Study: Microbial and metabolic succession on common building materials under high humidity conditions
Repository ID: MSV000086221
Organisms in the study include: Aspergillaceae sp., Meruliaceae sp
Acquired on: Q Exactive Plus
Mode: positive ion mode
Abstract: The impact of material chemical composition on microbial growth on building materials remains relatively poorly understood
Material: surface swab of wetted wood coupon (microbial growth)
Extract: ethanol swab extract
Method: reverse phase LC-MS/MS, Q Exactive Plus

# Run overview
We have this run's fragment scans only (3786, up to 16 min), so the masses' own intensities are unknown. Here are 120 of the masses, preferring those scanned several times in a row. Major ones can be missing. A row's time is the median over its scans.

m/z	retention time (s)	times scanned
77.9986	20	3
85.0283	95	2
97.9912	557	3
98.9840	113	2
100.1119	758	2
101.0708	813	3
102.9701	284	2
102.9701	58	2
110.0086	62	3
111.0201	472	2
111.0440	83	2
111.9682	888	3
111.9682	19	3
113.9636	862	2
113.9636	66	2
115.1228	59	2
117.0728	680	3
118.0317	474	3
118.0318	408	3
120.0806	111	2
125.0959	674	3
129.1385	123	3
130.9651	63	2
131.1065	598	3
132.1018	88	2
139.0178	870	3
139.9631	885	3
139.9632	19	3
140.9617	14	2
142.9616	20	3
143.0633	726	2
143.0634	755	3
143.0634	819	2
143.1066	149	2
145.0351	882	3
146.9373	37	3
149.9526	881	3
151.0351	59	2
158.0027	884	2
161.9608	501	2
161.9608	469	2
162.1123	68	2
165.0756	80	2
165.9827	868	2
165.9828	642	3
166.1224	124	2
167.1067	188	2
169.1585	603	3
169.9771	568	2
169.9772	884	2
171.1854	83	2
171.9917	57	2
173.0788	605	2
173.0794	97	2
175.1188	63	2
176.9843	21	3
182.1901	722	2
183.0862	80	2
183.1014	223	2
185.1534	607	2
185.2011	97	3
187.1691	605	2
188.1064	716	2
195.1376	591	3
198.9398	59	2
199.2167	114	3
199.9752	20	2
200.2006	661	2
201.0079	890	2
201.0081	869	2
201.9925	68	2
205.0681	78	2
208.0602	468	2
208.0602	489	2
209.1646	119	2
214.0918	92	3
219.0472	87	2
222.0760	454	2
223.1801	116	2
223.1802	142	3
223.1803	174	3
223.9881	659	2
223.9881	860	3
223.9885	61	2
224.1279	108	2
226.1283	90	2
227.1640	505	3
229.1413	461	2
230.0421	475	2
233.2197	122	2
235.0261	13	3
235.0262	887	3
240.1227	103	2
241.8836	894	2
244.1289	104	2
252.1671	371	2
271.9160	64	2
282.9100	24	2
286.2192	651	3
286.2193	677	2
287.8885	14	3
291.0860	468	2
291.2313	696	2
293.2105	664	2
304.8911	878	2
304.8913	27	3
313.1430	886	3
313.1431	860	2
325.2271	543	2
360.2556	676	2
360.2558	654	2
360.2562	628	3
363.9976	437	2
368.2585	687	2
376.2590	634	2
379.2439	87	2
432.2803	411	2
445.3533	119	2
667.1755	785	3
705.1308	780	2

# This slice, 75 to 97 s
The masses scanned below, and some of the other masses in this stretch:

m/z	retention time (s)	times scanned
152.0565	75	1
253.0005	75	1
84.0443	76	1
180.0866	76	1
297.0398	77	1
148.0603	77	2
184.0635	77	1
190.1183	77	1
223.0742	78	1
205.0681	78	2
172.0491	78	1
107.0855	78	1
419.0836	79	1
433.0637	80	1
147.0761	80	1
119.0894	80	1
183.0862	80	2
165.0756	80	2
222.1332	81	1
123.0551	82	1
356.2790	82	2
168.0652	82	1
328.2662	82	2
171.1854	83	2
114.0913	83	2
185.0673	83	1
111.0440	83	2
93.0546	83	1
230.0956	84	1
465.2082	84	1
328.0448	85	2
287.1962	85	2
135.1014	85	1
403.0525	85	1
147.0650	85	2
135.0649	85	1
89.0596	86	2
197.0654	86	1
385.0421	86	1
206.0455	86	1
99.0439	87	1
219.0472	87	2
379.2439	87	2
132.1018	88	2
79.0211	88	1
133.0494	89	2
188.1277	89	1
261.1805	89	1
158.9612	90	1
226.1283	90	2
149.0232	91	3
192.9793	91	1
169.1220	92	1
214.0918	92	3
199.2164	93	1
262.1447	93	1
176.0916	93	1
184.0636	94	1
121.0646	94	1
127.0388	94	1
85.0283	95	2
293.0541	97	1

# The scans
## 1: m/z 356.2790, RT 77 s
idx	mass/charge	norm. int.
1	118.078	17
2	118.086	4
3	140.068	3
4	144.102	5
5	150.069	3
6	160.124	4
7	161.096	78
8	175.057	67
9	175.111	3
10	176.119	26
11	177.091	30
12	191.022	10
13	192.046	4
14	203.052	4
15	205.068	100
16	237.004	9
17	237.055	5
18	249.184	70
Tentative composition C20H38NO4+. This scan alone may not settle the call. Some main peaks are unassigned, so the spectrum may be mixed.

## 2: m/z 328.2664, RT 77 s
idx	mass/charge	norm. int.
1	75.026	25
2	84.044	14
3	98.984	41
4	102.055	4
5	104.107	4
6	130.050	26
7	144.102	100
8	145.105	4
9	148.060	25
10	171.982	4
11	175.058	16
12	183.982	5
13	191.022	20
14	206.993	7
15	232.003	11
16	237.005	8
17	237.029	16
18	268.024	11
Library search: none. No confident formula. Small ions: 84.044 C4H6NO+.

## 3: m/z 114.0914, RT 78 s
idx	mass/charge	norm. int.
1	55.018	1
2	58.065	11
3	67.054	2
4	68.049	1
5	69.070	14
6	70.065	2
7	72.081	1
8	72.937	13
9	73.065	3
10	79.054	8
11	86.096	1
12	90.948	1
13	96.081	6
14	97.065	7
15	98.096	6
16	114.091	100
Ion C6H12NO+, likely [M+H]+ of C6H11NO; structure open. Confidence 0.78.
Structure candidates for C6H11NO [M+H]+, most likely first: Caprolactam, OC1=NCCCCC1, p=0.29; oxepan-2-imine, N=C1CCCCCO1, p=0.05; none of these, p=0.66

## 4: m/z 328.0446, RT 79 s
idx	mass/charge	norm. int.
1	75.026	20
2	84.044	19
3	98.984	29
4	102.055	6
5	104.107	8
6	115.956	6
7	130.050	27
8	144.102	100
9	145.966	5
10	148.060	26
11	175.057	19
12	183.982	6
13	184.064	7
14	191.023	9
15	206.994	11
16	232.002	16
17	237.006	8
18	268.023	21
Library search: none. No confident formula. Mass differences fit C2H4O2 to 268.023. Small ions: 144.102 C7H14NO2+, 130.050 C5H8NO3+, 104.107 C5H14NO+, 102.055 C4H8NO2+, 84.044 C4H6NO+. Often a marker: 84.044 (glutamate or glutamine fragment); isomers are possible.

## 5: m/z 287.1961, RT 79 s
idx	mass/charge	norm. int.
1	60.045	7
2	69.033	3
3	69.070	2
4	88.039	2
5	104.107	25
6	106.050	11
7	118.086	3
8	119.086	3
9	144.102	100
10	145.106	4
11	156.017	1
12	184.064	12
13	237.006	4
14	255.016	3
Fragments: 144.102 C7H14NO2+, 106.050 C3H8NO3+, 104.107 C5H14NO+. Tentative composition C14H27N2O4+. Confidence 0.65.

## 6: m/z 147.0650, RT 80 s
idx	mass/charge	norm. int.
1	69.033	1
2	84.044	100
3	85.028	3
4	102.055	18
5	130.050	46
Ion C6H11O4+, likely [M+H]+ of C6H10O4; structure open. Some main peaks are unassigned, so the spectrum may be mixed.

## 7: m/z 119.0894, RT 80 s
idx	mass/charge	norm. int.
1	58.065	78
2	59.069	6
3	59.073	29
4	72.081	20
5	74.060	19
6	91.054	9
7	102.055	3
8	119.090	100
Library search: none. No confident formula.

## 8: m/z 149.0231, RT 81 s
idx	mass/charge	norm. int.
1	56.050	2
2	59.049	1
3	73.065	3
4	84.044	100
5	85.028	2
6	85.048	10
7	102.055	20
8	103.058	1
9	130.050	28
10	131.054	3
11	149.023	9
Tentative composition C8H5O3+. Some main peaks are unassigned, so the spectrum may be mixed.

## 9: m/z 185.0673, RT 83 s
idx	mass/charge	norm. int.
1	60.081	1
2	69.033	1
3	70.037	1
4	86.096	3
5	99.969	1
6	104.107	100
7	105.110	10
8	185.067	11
Likely choline sulfate, C[N+](C)(C)CCOS(=O)(=O)[O-] (C5H13NO4S, [M+H]+). Confidence 0.78. Class: Organic sulfuric acids and derivatives. What was isolated is the M+1 isotope of that ion.

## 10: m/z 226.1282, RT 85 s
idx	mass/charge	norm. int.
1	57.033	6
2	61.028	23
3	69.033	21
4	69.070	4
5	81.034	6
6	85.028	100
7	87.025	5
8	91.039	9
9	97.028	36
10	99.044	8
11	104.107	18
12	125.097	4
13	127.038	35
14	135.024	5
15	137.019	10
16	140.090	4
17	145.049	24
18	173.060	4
[M+NH4]+ of C8H16O6; a weak lead is Eleutheroside C, CCOC1OC(CO)C(O)C(O)C1O or something close to it. Confidence 0.61. Class: Organooxygen compounds.

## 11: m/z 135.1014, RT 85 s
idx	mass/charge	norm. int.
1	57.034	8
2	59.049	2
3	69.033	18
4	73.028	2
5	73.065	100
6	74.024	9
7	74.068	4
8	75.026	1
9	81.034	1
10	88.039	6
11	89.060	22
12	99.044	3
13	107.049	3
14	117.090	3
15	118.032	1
Fragments: 89.060 C4H9O2+, 73.065 C4H9O+, 69.033 C4H5O+, 57.034 C3H5O+. Likely 2-(2-Ethoxyethoxy)ethanol, CCOCCOCCO (C6H14O3, [M+H]+). Confidence 0.77. Class: Organooxygen compounds.
Structure candidates for C6H14O3 [M+H]+, most likely first: 2-(2-Ethoxyethoxy)ethanol, CCOCCOCCO, p=0.77; none of these, p=0.23

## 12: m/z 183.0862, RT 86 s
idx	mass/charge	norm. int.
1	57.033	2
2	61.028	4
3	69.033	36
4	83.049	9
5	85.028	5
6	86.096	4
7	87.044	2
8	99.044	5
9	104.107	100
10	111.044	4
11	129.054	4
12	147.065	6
Fragments: 147.065 C6H11O4+, 83.049 C5H7O+, 69.033 C4H5O+. [M+H]+ of C6H14O6; probably Mannitol, OCC(O)C(O)C(O)C(O)CO or a near isomer. Some main peaks are unassigned, so the spectrum may be mixed.

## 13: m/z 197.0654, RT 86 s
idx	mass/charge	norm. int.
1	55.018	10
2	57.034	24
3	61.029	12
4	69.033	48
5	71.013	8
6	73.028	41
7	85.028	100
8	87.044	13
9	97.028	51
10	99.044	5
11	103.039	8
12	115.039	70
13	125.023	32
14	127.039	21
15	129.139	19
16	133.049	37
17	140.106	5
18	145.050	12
Assigned product ions: 115.039 C5H7O3+, 97.028 C5H5O2+, 85.028 C4H5O2+, 69.033 C4H5O+. [M+H]+ of C6H12O7; probably Gluconic acid, O=C(O)C(O)C(O)C(O)C(O)CO or a near isomer. Confidence 0.81. Class: Organooxygen compounds.

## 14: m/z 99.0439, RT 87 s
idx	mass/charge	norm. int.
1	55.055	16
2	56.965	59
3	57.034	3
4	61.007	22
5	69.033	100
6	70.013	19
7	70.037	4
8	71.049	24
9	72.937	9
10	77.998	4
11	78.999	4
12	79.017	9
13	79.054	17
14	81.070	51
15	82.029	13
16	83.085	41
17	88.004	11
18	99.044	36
Tentative composition C5H7O2+. May be an in-source fragment.

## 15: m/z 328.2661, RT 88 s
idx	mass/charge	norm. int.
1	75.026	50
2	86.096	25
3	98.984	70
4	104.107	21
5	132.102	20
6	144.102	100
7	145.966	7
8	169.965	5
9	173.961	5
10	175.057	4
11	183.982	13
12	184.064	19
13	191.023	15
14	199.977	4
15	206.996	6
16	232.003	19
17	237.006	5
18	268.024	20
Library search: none. No confident formula. Small ions: 104.107 C5H14NO+, 86.096 C5H12N+. Often a marker: 104.107 (choline), 86.096 (leucine or isoleucine immonium); isomers are possible.

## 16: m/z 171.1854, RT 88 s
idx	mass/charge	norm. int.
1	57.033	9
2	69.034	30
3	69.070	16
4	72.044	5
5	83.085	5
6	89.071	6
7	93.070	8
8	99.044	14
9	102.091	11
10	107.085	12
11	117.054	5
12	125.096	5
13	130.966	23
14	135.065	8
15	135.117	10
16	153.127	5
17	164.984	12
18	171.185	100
Tentative composition C10H23N2+. Another ion of the same compound would help confirm this.

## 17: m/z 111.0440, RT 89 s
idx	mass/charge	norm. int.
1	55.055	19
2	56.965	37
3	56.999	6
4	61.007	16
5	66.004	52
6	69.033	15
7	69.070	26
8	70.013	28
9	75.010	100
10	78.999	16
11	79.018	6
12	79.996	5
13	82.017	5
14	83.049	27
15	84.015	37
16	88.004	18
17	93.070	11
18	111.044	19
Tentative composition C6H7O2+. May be an in-source fragment. Some main peaks are unassigned, so the spectrum may be mixed.

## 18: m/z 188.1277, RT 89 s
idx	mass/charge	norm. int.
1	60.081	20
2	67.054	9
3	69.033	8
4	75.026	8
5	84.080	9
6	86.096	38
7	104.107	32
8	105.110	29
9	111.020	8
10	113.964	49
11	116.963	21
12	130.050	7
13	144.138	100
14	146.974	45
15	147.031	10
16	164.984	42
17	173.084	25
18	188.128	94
Ion C9H18NO3+, likely [M+H]+ of C9H17NO3; structure open.

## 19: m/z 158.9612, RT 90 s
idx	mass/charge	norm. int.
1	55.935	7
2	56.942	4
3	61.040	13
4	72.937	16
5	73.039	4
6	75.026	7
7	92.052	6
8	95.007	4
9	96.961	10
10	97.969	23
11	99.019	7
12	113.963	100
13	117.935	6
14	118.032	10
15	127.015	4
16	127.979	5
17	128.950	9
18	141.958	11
Reads as inorganic or metal-containing ion. Confidence 0.80.

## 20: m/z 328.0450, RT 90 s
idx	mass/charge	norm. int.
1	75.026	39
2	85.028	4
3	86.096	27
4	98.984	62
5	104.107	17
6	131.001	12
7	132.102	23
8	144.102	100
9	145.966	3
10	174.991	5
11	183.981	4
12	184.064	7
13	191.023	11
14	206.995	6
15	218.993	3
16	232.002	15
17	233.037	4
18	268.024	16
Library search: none. No confident formula. Mass differences fit C2H4O2 to 268.024. Small ions: 132.102 C6H14NO2+, 104.107 C5H14NO+, 86.096 C5H12N+. Often a marker: 104.107 (choline), 86.096 (leucine or isoleucine immonium); isomers are possible.

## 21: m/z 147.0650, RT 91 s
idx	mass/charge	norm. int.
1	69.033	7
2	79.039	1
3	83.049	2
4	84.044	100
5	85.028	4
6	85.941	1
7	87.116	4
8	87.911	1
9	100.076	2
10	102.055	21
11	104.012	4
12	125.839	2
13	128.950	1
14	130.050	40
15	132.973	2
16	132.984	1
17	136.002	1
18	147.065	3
Ion C6H11O4+, likely [M+H]+ of C6H10O4; structure open. Some main peaks are unassigned, so the spectrum may be mixed.

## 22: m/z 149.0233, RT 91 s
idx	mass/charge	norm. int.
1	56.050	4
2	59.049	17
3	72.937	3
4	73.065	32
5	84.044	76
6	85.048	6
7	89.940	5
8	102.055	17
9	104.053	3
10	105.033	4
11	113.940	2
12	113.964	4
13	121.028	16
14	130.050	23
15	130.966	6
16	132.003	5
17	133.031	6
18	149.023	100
Tentative composition C8H5O3+. Some main peaks are unassigned, so the spectrum may be mixed.

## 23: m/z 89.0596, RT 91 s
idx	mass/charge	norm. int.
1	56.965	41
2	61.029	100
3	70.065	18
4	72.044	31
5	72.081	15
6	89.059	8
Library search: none. No confident formula. Mass differences fit C2H4 to 61.029. Small ions: 61.029 C2H5O2+.

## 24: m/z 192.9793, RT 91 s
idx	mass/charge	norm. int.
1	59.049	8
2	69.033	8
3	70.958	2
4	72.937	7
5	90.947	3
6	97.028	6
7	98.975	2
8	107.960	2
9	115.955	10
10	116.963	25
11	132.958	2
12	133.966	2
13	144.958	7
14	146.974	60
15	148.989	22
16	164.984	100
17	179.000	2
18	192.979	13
Reads as inorganic or metal-containing ion. Confidence 0.80.

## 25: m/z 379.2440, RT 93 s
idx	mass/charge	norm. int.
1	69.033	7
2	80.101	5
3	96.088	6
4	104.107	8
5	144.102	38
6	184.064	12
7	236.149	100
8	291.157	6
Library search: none. Tentative formulas, best first: C17H35N2O7+ 0.57. Assuming C17H35N2O7+: peaks explained: 236.149 C10H22NO5+, 144.102 C7H14NO2+, 104.107 C5H14NO+.

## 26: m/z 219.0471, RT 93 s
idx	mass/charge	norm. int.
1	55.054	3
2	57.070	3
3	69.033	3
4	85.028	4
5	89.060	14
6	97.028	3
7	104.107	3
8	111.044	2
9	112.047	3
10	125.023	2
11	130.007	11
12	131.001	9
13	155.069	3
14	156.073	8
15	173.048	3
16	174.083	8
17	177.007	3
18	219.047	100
Comes out with scan 13, and the two masses fit one molecule, C6H12O7, as [M+H]+ there and [M+Na]+ here. So this ion is probably C6H12NaO7+.

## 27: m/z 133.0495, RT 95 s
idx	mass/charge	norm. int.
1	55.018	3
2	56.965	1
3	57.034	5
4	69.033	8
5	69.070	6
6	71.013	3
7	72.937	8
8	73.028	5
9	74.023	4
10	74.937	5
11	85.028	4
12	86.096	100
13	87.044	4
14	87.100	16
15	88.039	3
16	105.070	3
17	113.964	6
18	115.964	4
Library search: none. No confident formula. Small ions: 69.033 C4H5O+, 57.034 C3H5O+.

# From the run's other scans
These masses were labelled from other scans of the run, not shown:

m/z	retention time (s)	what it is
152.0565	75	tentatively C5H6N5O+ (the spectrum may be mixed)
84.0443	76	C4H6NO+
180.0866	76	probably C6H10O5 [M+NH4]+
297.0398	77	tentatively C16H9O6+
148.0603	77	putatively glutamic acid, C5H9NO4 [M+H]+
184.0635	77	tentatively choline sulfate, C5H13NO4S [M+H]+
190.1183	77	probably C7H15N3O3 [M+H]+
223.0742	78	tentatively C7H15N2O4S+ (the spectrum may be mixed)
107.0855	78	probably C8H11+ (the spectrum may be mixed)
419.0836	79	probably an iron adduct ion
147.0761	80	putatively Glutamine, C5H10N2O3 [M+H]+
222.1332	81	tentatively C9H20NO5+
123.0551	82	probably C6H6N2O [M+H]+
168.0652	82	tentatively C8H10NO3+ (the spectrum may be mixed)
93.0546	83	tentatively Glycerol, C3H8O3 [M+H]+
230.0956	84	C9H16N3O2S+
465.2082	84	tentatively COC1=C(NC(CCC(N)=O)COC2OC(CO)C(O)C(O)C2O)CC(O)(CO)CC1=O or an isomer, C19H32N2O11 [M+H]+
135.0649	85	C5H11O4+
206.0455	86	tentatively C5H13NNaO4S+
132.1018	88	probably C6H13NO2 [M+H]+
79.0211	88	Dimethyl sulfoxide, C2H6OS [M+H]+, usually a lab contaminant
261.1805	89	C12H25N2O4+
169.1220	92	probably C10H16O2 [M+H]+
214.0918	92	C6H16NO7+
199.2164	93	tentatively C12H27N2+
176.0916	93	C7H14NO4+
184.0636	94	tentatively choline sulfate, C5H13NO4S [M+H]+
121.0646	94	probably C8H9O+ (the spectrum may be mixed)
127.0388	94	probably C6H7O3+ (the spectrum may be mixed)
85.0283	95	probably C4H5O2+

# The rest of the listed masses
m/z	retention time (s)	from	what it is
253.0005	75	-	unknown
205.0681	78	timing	probably [M+Na]+ of the molecule that gives 183.0862 (likely Mannitol or an isomer)
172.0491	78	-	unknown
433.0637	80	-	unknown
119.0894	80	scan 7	unknown
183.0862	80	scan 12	likely Mannitol or an isomer, C6H14O6 [M+H]+ (the spectrum may be mixed)
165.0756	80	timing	probably [M+H-H2O]+ of the molecule that gives 183.0862 (likely Mannitol or an isomer)
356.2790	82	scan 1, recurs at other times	tentatively C20H38NO4+ (the spectrum may be mixed) (perhaps background, or a peak's tail)
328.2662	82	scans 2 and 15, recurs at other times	unknown (perhaps background, or a peak's tail)
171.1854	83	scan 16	tentatively C10H23N2+
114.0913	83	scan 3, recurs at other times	probably C6H11NO [M+H]+ (perhaps background, or a peak's tail)
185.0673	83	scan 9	perhaps an isotope peak of C5H14NO4S+
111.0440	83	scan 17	tentatively C6H7O2+ (the spectrum may be mixed)
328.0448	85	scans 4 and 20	unknown
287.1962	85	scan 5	tentatively C14H27N2O4+
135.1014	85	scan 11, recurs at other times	likely 2-(2-Ethoxyethoxy)ethanol, C6H14O3 [M+H]+, usually a lab contaminant (perhaps background, or a peak's tail)
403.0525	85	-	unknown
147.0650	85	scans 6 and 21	probably C6H10O4 [M+H]+ (the spectrum may be mixed)
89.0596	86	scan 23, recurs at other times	unknown (perhaps background, or a peak's tail)
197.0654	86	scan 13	likely Gluconic acid or an isomer, C6H12O7 [M+H]+
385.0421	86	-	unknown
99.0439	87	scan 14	tentatively C5H7O2+
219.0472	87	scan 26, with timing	probably [M+Na]+ of the molecule that gives 197.0654 (likely Gluconic acid or an isomer)
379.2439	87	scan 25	unknown
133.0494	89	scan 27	unknown
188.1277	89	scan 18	probably C9H17NO3 [M+H]+
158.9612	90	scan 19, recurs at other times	probably an inorganic or metal-containing ion (perhaps background, or a peak's tail)
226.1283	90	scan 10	tentatively Eleutheroside C or an isomer, C8H16O6 [M+NH4]+
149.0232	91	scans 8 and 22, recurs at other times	tentatively C8H5O3+ (the spectrum may be mixed) (perhaps background, or a peak's tail)
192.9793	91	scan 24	probably an inorganic or metal-containing ion
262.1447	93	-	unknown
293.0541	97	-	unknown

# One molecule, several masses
- At 80 s, 3 masses probably come from one molecule, likely Mannitol or an isomer (C6H14O6): 183.0862 [M+H]+, 205.0681 [M+Na]+ and 165.0756 [M+H-H2O]+.
- At 86 s, 2 masses probably come from one molecule, likely Gluconic acid or an isomer (C6H12O7): 197.0654 [M+H]+ and 219.0472 [M+Na]+.